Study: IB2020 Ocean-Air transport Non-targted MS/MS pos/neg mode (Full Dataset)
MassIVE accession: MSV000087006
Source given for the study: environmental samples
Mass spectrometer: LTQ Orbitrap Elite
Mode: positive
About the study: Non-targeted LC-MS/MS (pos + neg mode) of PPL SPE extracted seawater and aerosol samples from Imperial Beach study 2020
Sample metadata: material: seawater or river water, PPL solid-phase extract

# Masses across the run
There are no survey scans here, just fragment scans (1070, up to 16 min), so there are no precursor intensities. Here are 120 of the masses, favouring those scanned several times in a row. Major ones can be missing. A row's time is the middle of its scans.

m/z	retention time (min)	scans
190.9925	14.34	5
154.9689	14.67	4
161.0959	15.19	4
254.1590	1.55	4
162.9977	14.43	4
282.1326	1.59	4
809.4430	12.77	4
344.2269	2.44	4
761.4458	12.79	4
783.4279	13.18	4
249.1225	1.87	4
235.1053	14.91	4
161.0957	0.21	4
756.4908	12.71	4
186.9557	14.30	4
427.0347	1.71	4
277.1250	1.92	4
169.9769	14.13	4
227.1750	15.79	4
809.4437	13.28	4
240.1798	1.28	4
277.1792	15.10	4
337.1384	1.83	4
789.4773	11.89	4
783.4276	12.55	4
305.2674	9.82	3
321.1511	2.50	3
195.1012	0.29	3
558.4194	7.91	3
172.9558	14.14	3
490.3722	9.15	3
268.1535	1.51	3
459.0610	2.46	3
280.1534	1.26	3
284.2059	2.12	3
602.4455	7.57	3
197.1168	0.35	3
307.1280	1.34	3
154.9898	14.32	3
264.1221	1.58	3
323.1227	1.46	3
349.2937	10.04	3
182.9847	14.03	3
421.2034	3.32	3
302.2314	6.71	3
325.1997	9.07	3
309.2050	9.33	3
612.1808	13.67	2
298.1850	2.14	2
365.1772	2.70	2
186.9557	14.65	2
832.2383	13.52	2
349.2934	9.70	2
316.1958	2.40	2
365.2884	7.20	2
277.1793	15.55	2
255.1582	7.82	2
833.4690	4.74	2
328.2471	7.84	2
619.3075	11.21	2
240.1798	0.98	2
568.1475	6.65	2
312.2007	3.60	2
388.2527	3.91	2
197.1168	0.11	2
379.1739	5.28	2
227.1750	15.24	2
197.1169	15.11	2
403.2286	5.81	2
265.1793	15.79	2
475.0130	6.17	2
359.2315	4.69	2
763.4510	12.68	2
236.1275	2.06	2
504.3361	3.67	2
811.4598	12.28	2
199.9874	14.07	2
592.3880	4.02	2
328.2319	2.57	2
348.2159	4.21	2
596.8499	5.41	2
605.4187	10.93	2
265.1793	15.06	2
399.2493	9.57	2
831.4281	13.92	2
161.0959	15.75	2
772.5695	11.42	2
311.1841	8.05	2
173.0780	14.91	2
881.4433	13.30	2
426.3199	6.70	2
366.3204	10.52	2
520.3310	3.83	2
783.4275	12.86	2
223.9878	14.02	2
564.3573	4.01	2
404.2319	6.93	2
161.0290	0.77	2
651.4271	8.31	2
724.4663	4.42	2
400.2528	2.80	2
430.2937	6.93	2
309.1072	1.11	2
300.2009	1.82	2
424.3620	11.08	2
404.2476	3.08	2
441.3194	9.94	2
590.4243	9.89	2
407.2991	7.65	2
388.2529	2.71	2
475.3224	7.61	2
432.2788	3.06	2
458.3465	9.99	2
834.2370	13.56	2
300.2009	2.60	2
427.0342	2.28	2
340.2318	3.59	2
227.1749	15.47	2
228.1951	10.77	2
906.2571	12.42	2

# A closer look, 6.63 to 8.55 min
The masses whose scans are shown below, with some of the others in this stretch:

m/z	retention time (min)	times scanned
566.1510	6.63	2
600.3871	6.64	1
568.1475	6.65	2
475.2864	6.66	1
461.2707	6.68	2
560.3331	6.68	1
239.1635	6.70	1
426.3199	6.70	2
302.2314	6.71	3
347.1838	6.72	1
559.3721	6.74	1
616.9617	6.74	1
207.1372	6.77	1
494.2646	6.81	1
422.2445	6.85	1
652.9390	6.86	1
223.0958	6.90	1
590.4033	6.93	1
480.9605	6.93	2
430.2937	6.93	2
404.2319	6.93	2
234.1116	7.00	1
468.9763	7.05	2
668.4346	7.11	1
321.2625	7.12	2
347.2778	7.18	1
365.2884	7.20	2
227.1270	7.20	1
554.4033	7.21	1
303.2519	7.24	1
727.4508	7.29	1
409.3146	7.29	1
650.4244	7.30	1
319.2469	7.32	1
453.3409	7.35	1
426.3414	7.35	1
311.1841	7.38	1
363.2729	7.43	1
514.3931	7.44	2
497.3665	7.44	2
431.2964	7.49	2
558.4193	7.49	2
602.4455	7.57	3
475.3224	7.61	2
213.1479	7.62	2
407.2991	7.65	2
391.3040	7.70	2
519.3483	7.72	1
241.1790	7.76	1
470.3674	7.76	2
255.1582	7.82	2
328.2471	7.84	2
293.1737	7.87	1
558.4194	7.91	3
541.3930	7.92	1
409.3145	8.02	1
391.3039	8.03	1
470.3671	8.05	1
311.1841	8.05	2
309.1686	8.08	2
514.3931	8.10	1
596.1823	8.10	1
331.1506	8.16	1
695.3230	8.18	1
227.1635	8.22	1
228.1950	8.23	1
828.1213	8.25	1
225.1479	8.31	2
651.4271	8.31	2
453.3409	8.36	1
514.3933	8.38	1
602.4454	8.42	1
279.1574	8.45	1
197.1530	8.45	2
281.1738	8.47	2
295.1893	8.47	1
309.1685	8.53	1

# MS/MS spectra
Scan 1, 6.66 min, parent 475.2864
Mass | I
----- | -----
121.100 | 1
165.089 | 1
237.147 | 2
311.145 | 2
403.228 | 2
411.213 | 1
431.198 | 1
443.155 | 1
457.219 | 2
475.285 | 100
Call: Low-mass fragments fit 121.100 C9H13+.

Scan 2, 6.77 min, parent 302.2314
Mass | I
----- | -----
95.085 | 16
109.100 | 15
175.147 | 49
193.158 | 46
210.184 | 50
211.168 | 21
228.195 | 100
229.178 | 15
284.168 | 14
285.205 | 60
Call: The ion is C16H32NO4+.
Peak assignments:
285.205 C16H29O4+ loss of NH3
229.178 C13H25O3+ loss of C3H7NO
228.195 C13H26NO2+ loss of C3H6O2
211.168 C13H23O2+ loss of C3H9NO2
210.184 C13H24NO+ loss of C3H8O3
193.158 C13H21O+
175.147 C13H19+
109.100 C8H13+ loss of C8H19NO4
95.085 C7H11+

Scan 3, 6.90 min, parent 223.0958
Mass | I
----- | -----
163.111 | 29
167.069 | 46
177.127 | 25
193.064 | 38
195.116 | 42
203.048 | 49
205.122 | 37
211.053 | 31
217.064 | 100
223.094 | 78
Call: The ion is C12H15O4+. This scan alone may not settle the call.

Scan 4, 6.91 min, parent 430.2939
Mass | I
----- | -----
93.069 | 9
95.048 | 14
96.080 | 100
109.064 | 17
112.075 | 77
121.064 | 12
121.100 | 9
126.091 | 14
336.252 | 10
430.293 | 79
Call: The ion is C26H40NO4+.
Peak assignments:
430.293 C26H40NO4+ precursor
336.252 C20H34NO3+ loss of C6H6O
126.091 C7H12NO+
121.100 C9H13+
121.064 C8H9O+
112.075 C6H10NO+
109.064 C7H9O+
96.080 C6H10N+
95.048 C6H7O+
93.069 C7H9+

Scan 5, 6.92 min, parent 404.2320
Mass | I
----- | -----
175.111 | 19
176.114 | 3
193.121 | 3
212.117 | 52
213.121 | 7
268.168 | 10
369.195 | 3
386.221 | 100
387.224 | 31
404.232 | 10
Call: Ion C25H30N3O2+, likely [M+H]+ of C25H29N3O2; structure open.
Peak assignments:
404.232 C25H30N3O2+ precursor
386.221 C25H28N3O+ loss of H2O
268.168 C18H22NO+ loss of C7H8N2O
212.117 C13H14N3+ loss of C12H16O2
175.111 C12H15O+

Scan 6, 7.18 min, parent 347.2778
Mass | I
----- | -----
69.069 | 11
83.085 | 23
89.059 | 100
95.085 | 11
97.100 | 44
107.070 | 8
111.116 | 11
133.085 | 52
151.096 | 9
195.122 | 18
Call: Ion C19H39O5+, likely [M+H]+ of C19H38O5; structure open.
Peak assignments:
195.122 C8H19O5+ loss of C11H20
151.096 C6H15O4+ loss of C13H24O
111.116 C8H15+
107.070 C4H11O3+
97.100 C7H13+
95.085 C7H11+
83.085 C6H11+
69.069 C5H9+

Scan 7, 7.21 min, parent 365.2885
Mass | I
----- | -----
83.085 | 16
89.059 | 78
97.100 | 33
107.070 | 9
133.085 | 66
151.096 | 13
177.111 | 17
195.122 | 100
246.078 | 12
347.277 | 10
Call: Ion C19H41O6+, likely [M+H]+ of C19H40O6; structure open.
Peak assignments:
347.277 C19H39O5+ loss of H2O
195.122 C8H19O5+ loss of C11H22O
177.111 C8H17O4+ loss of C11H24O2
151.096 C6H15O4+
133.085 C6H13O3+
107.070 C4H11O3+
97.100 C7H13+
89.059 C4H9O2+
83.085 C6H11+
Structure candidates for C19H40O6 [M+H]+, most likely first:
16% CCCCCCCCCC(O)COCCOCCOCCOCCO
4% OCCCCCCCCCCCOCCOCCOCCOCCO (in silico)
80% something else

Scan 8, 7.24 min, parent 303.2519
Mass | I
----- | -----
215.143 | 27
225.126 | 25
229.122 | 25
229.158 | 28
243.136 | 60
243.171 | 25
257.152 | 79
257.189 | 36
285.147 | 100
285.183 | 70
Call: The ion is C17H35O4+. Another ion of the same compound would help confirm this.

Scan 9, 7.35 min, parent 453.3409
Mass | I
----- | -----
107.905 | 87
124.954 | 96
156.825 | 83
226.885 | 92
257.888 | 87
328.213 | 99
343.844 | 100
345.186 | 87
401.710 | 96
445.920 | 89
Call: The ion is C23H49O8+. Another ion of the same compound would help confirm this.

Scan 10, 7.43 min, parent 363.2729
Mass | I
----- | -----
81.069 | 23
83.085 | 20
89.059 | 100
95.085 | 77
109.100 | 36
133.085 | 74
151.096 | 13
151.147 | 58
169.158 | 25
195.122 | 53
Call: Ion C19H39O6+, likely [M+H]+ of C19H38O6; structure open.
Peak assignments:
195.122 C8H19O5+ loss of C11H20O
169.158 C11H21O+ loss of C8H18O5
151.147 C11H19+
151.096 C6H15O4+
133.085 C6H13O3+
109.100 C8H13+
95.085 C7H11+
89.059 C4H9O2+
83.085 C6H11+
81.069 C6H9+

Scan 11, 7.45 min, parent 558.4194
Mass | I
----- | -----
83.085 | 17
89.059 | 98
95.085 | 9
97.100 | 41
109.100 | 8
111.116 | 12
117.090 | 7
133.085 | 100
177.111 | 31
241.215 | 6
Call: Ion C27H60NO10+, likely [M+NH4]+ of C27H56O10; structure open. Class: Organooxygen compounds.
Peak assignments:
241.215 C15H29O2+
177.111 C8H17O4+
133.085 C6H13O3+
117.090 C6H13O2+
111.116 C8H15+
109.100 C8H13+
97.100 C7H13+
95.085 C7H11+
89.059 C4H9O2+
83.085 C6H11+
Structure candidates for C27H56O10 [M+NH4]+, most likely first:
9% OCCCCCCCCCCCOCCOCCOCCOCCOCCOCCOCCOCCO (in silico)
6% CCCCCCCCCC(O)COCCOCCOCCOCCOCCOCCOCCOCCO
85% something else

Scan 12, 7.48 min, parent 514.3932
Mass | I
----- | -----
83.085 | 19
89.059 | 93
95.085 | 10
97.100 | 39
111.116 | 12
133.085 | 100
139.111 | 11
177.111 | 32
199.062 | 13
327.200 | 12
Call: Ion C25H56NO9+, likely [M+NH4]+ of C25H52O9; structure open.
Peak assignments:
327.200 C14H31O8+ loss of C11H25NO
177.111 C8H17O4+
139.111 C9H15O+
133.085 C6H13O3+
111.116 C8H15+
97.100 C7H13+
95.085 C7H11+
89.059 C4H9O2+
83.085 C6H11+
Structure candidates for C25H52O9 [M+NH4]+, most likely first:
19% CCCCCCCCCC(O)COCCOCCOCCOCCOCCOCCOCCO
15% OCCCCCCCCCCCOCCOCCOCCOCCOCCOCCOCCO (in silico)
66% something else

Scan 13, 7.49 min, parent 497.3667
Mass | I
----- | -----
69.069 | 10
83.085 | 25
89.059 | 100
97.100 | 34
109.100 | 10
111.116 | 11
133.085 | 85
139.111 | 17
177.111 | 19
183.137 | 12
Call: Comes out with scan 12, and together they fit one molecule, C25H52O9, as [M+NH4]+ there and [M+H]+ here. The ion is then C25H53O9+.
Peak assignments:
183.137 C11H19O2+
177.111 C8H17O4+
139.111 C9H15O+
133.085 C6H13O3+
111.116 C8H15+
109.100 C8H13+
97.100 C7H13+
89.059 C4H9O2+
83.085 C6H11+
69.069 C5H9+
Structure candidates for C25H52O9 [M+H]+, most likely first:
47% CCCCCCCCCOCCOCCOCCOCCOCCOCCOCCOCCO
53% something else

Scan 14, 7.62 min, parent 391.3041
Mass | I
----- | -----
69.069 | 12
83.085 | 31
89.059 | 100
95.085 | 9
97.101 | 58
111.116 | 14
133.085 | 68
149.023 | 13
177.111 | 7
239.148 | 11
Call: Level 3: related to the [M+H]+ ion of Laureth-5, CCCCCCCCCCCCOCCOCCOCCOCCOCCO, with -CH4 (-16.0313 Da). Ion C21H43O6+, neutral C21H42O6. The link is tentative.
Peak assignments:
239.148 C10H23O6+ loss of C11H20
111.116 C8H15+
97.101 C7H13+
95.085 C7H11+
83.085 C6H11+
69.069 C5H9+

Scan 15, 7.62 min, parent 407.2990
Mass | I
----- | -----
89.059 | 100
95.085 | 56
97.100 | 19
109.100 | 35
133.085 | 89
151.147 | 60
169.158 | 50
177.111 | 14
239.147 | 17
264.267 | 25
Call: Ion C21H43O7+, likely [M+H]+ of C21H42O7; structure open.
Peak assignments:
239.147 C10H23O6+ loss of C11H20O
177.111 C8H17O4+
169.158 C11H21O+
151.147 C11H19+
133.085 C6H13O3+
109.100 C8H13+
97.100 C7H13+
95.085 C7H11+
89.059 C4H9O2+

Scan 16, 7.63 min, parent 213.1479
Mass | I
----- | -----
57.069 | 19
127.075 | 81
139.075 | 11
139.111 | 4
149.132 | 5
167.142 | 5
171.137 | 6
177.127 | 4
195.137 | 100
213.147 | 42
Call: The ion is C12H21O3+.
Peak assignments:
213.147 C12H21O3+ precursor
195.137 C12H19O2+ loss of H2O
177.127 C12H17O+ loss of 2 H2O
171.137 C10H19O2+ loss of C2H2O
167.142 C11H19O+ loss of CH2O2
149.132 C11H17+ loss of CH2O2 + H2O
139.111 C9H15O+ loss of C3H6O2
139.075 C8H11O2+ loss of C4H10O
127.075 C7H11O2+ loss of C5H10O
57.069 C4H9+ loss of C8H12O3

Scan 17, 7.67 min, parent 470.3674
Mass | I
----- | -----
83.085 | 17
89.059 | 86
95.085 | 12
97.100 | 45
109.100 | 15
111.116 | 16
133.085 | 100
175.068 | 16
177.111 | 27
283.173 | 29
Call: Ion C23H52NO8+, likely [M+NH4]+ of C23H48O8; structure open.
Peak assignments:
283.173 C12H27O7+ loss of C11H25NO
177.111 C8H17O4+
133.085 C6H13O3+
111.116 C8H15+
109.100 C8H13+
97.100 C7H13+
95.085 C7H11+
89.059 C4H9O2+
83.085 C6H11+
Structure candidates for C23H48O8 [M+NH4]+, most likely first:
26% CCCCCCCCCC(O)COCCOCCOCCOCCOCCOCCO
9% OCCCCCCCCCCCOCCOCCOCCOCCOCCOCCO (in silico)
65% something else

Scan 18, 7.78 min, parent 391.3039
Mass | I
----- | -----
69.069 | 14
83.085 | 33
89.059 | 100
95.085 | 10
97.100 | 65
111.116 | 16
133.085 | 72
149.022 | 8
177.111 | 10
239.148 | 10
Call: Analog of Laureth-5 (CCCCCCCCCCCCOCCOCCOCCOCCOCCO); mass difference -16.0313, -CH4. Formula C21H42O6, [M+H]+. The scaffold is a hypothesis.
Peak assignments:
239.148 C10H23O6+ loss of C11H20
111.116 C8H15+
97.100 C7H13+
95.085 C7H11+
83.085 C6H11+
69.069 C5H9+

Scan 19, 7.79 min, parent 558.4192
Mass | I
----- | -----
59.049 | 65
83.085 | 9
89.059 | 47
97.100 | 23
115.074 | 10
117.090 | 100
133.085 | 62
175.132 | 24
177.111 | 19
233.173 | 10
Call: Ion C27H60NO10+, likely [M+NH4]+ of C27H56O10; structure open.
Peak assignments:
233.173 C12H25O4+
177.111 C8H17O4+
175.132 C9H19O3+
133.085 C6H13O3+
117.090 C6H13O2+
115.074 C6H11O2+
97.100 C7H13+
89.059 C4H9O2+
83.085 C6H11+
59.049 C3H7O+
Structure candidates for C27H56O10 [M+NH4]+, most likely first:
9% OCCCCCCCCCCCOCCOCCOCCOCCOCCOCCOCCOCCO (in silico)
6% CCCCCCCCCC(O)COCCOCCOCCOCCOCCOCCOCCOCCO
85% something else

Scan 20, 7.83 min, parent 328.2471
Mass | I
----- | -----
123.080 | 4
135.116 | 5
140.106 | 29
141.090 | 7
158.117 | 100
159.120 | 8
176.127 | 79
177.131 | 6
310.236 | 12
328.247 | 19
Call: C18H33NO4, [M+H]+, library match (level 2). SMILES CC(C)CC1NC(=O)CCCCCCCC(C)OC(=O)CC1O Isomers are not excluded.
Peak assignments:
328.247 C18H34NO4+ precursor
310.236 C18H32NO3+ loss of H2O
176.127 C8H18NO3+ loss of C10H16O
158.117 C8H16NO2+ loss of C10H18O2
140.106 C8H14NO+ loss of C10H20O3
135.116 C10H15+ loss of C8H19NO4
123.080 C8H11O+

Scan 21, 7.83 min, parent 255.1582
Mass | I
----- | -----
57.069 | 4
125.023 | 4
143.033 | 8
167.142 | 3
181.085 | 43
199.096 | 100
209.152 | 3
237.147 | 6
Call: The ion is C14H23O4+.
Peak assignments:
237.147 C14H21O3+ loss of H2O
199.096 C10H15O4+ loss of C4H8
181.085 C10H13O3+ loss of C4H10O
143.033 C6H7O4+ loss of C8H16

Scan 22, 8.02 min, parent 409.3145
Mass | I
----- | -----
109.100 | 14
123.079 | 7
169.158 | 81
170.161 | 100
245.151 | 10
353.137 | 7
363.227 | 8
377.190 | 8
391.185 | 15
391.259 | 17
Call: The ion is C21H45O7+. Another ion of the same compound would help confirm this.

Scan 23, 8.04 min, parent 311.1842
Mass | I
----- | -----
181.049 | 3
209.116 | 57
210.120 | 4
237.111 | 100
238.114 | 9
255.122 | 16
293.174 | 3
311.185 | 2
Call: Tentative composition C17H27O5+.
Peak assignments:
311.185 C17H27O5+ precursor
255.122 C13H19O5+ loss of C4H8
237.111 C13H17O4+ loss of C4H10O
209.116 C12H17O3+ loss of C5H10O2

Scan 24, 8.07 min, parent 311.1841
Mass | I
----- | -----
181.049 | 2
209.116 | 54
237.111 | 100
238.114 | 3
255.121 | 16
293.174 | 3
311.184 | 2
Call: Ion C17H27O5+, likely [M+H]+ of C17H26O5; structure open.
Peak assignments:
311.184 C17H27O5+ precursor
255.121 C13H19O5+ loss of C4H8
237.111 C13H17O4+ loss of C4H10O
209.116 C12H17O3+ loss of C5H10O2

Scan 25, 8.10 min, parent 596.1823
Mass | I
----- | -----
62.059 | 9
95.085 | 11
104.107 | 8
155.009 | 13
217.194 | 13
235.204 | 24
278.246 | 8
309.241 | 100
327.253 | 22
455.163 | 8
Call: Low-mass fragments fit 104.107 C5H14NO+, 95.085 C7H11+, 62.059 C2H8NO+.

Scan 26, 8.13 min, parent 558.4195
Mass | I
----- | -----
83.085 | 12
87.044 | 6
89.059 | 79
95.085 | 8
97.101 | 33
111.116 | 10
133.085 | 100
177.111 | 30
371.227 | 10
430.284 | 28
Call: Ion C27H60NO10+, likely [M+NH4]+ of C27H56O10; structure open.
Peak assignments:
177.111 C8H17O4+
133.085 C6H13O3+
111.116 C8H15+
97.101 C7H13+
95.085 C7H11+
89.059 C4H9O2+
87.044 C4H7O2+
83.085 C6H11+
Structure candidates for C27H56O10 [M+NH4]+, most likely first:
9% OCCCCCCCCCCCOCCOCCOCCOCCOCCOCCOCCOCCO (in silico)
6% CCCCCCCCCC(O)COCCOCCOCCOCCOCCOCCOCCOCCO
85% something else

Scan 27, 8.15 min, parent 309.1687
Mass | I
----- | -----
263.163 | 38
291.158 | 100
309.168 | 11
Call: Ion C17H25O5+, likely [M+H]+ of C17H24O5; structure open.
Peak assignments:
309.168 C17H25O5+ precursor
291.158 C17H23O4+ loss of H2O
263.163 C16H23O3+ loss of CH2O2

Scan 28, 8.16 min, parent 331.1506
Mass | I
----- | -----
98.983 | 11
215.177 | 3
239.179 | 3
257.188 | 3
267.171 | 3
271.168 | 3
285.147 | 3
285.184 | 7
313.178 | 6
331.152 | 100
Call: No annotation.

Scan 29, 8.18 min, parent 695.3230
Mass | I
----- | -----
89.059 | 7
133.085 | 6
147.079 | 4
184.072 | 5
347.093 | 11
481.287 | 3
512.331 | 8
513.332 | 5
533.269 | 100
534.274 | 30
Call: Tentative composition C33H52NaO14+.
Peak assignments:
533.269 C27H42NaO9+ loss of C6H10O5
347.093 C12H20NaO10+
147.079 C10H11O+
133.085 C6H13O3+
89.059 C4H9O2+

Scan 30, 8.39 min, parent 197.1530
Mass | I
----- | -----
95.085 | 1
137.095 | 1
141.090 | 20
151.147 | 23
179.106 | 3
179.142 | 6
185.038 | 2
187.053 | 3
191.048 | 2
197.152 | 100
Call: The ion is C12H21O2+.
Peak assignments:
197.152 C12H21O2+ precursor
179.142 C12H19O+ loss of H2O
151.147 C11H19+ loss of CH2O2
141.090 C8H13O2+ loss of C4H8
137.095 C9H13O+ loss of C3H8O
95.085 C7H11+ loss of C5H10O2

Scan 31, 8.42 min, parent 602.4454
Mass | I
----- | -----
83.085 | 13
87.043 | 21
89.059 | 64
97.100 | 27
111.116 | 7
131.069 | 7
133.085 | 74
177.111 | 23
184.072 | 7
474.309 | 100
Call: The ion is C29H64NO11+.
Peak assignments:
177.111 C8H17O4+
133.085 C6H13O3+
131.069 C6H11O3+
111.116 C8H15+
97.100 C7H13+
89.059 C4H9O2+
87.043 C4H7O2+
83.085 C6H11+

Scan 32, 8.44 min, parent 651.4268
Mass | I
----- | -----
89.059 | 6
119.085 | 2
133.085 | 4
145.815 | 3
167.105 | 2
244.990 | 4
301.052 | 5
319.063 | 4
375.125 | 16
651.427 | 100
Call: Low-mass fragments fit 133.085 C6H13O3+, 119.085 C9H11+, 89.059 C4H9O2+. Commonly read as 133.085 (polyethylene glycol unit), 89.059 (polyethylene glycol unit), though other structures fit.

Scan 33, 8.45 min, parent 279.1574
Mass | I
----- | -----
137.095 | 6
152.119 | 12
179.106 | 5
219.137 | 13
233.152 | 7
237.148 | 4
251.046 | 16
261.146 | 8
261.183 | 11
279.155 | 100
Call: Neutral losses: H2O to 261.146, CH2O2 to 233.152, C2H4O2 to 219.137. Low-mass fragments fit 137.095 C9H13O+.

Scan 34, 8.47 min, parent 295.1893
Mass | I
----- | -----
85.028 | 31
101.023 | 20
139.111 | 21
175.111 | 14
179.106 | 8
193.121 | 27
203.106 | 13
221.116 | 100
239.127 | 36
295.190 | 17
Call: Ion C17H27O4+, likely [M+H]+ of C17H26O4; structure open.
Peak assignments:
295.190 C17H27O4+ precursor
239.127 C13H19O4+ loss of C4H8
221.116 C13H17O3+ loss of C4H10O
193.121 C12H17O2+ loss of C5H10O2
179.106 C11H15O2+ loss of C6H12O2
175.111 C12H15O+ loss of C5H12O3
139.111 C9H15O+ loss of C8H12O3
101.023 C4H5O3+ loss of C13H22O
85.028 C4H5O2+

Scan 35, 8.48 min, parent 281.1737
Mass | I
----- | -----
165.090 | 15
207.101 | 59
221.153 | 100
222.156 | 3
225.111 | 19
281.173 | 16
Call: Ion C16H25O4+, likely [M+H]+ of C16H24O4; structure open.
Peak assignments:
281.173 C16H25O4+ precursor
225.111 C12H17O4+ loss of C4H8
221.153 C14H21O2+ loss of C2H4O2
207.101 C12H15O3+ loss of C4H10O
165.090 C10H13O2+ loss of C6H12O2

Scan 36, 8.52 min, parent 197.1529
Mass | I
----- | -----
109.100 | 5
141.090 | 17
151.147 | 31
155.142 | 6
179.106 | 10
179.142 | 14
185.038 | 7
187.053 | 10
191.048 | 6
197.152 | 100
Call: Ion C12H21O2+, likely [M+H]+ of C12H20O2; structure open.
Peak assignments:
197.152 C12H21O2+ precursor
179.142 C12H19O+ loss of H2O
155.142 C10H19O+ loss of C2H2O
151.147 C11H19+ loss of CH2O2
141.090 C8H13O2+ loss of C4H8
109.100 C8H13+ loss of C4H8O2

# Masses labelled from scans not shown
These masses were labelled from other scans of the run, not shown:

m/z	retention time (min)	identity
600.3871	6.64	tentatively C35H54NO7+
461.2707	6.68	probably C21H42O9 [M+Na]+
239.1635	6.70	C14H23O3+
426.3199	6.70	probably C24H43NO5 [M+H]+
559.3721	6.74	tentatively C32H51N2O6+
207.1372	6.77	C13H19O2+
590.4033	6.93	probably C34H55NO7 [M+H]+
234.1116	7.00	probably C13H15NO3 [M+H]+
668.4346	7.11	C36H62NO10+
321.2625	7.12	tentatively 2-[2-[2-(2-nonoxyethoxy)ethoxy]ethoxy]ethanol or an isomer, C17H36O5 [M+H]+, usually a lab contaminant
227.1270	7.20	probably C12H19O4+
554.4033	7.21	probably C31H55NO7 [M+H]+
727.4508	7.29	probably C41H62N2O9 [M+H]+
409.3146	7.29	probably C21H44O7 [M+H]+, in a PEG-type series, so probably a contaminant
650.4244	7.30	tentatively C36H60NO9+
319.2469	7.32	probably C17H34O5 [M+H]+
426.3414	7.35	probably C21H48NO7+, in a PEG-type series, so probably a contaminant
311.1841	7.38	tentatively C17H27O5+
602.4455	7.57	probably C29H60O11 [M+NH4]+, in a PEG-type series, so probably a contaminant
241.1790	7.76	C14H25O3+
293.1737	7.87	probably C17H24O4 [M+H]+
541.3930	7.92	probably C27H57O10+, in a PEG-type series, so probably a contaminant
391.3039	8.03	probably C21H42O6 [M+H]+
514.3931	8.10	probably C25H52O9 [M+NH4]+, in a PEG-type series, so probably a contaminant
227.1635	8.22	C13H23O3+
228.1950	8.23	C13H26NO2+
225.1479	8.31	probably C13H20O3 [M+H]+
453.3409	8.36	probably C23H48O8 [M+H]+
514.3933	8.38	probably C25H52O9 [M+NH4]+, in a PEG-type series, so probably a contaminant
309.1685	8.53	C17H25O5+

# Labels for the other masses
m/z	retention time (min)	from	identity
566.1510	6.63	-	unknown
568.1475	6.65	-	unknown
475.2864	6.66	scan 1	unknown
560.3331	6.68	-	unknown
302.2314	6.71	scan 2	C16H32NO4+
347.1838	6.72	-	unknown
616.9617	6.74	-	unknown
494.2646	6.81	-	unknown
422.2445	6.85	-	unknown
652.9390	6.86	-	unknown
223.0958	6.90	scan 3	probably C12H15O4+
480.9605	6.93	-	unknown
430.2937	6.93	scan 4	C26H40NO4+
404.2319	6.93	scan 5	probably C25H29N3O2 [M+H]+
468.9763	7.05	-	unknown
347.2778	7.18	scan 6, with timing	probably [M+H-H2O]+ of the molecule that gives 365.2884 (C19H40O6), in a PEG-type series, so probably a contaminant
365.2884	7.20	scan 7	probably C19H40O6 [M+H]+, in a PEG-type series, so probably a contaminant
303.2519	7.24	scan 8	probably C17H35O4+
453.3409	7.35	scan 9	probably C23H49O8+, in a PEG-type series, so probably a contaminant
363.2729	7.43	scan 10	probably C19H38O6 [M+H]+
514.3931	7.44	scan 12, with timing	probably [M+NH4]+ of the molecule that gives 497.3665 (C25H52O9), in a PEG-type series, so probably a contaminant
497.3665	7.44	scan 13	probably C25H52O9 [M+H]+, in a PEG-type series, so probably a contaminant
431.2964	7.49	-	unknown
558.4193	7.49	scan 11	probably C27H56O10 [M+NH4]+, in a PEG-type series, so probably a contaminant
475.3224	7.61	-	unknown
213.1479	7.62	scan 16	C12H21O3+
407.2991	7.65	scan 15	probably C21H42O7 [M+H]+
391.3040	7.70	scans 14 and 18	probably C21H42O6 [M+H]+
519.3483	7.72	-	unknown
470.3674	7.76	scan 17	probably C23H48O8 [M+NH4]+, in a PEG-type series, so probably a contaminant
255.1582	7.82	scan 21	C14H23O4+
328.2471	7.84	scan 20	putatively CC(C)CC1NC(=O)CCCCCCCC(C)OC(=O)CC1O, C18H33NO4 [M+H]+
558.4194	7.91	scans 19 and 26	probably C27H56O10 [M+NH4]+, in a PEG-type series, so probably a contaminant
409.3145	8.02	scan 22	probably C21H45O7+
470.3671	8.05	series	likely a PEG-type polymer or detergent, one of a series 44.026 Da apart in neutral mass
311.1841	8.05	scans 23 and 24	probably C17H26O5 [M+H]+
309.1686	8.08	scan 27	probably C17H24O5 [M+H]+
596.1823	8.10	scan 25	unknown
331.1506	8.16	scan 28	unknown
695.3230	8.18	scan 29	tentatively C33H52NaO14+
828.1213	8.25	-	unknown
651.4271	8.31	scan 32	unknown
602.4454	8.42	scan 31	C29H64NO11+, in a PEG-type series, so probably a contaminant
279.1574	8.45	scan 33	unknown
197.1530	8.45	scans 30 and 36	probably C12H20O2 [M+H]+
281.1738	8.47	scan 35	probably C16H24O4 [M+H]+
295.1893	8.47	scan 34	probably C17H26O4 [M+H]+

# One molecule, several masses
- At 7.20 min, 2 masses probably come from one molecule, C19H40O6, in a PEG-type series, so probably a contaminant: 365.2884 [M+H]+ and 347.2778 [M+H-H2O]+.
- At 7.44 min, 2 masses probably come from one molecule, C25H52O9, in a PEG-type series, so probably a contaminant: 497.3665 [M+H]+ and 514.3931 [M+NH4]+.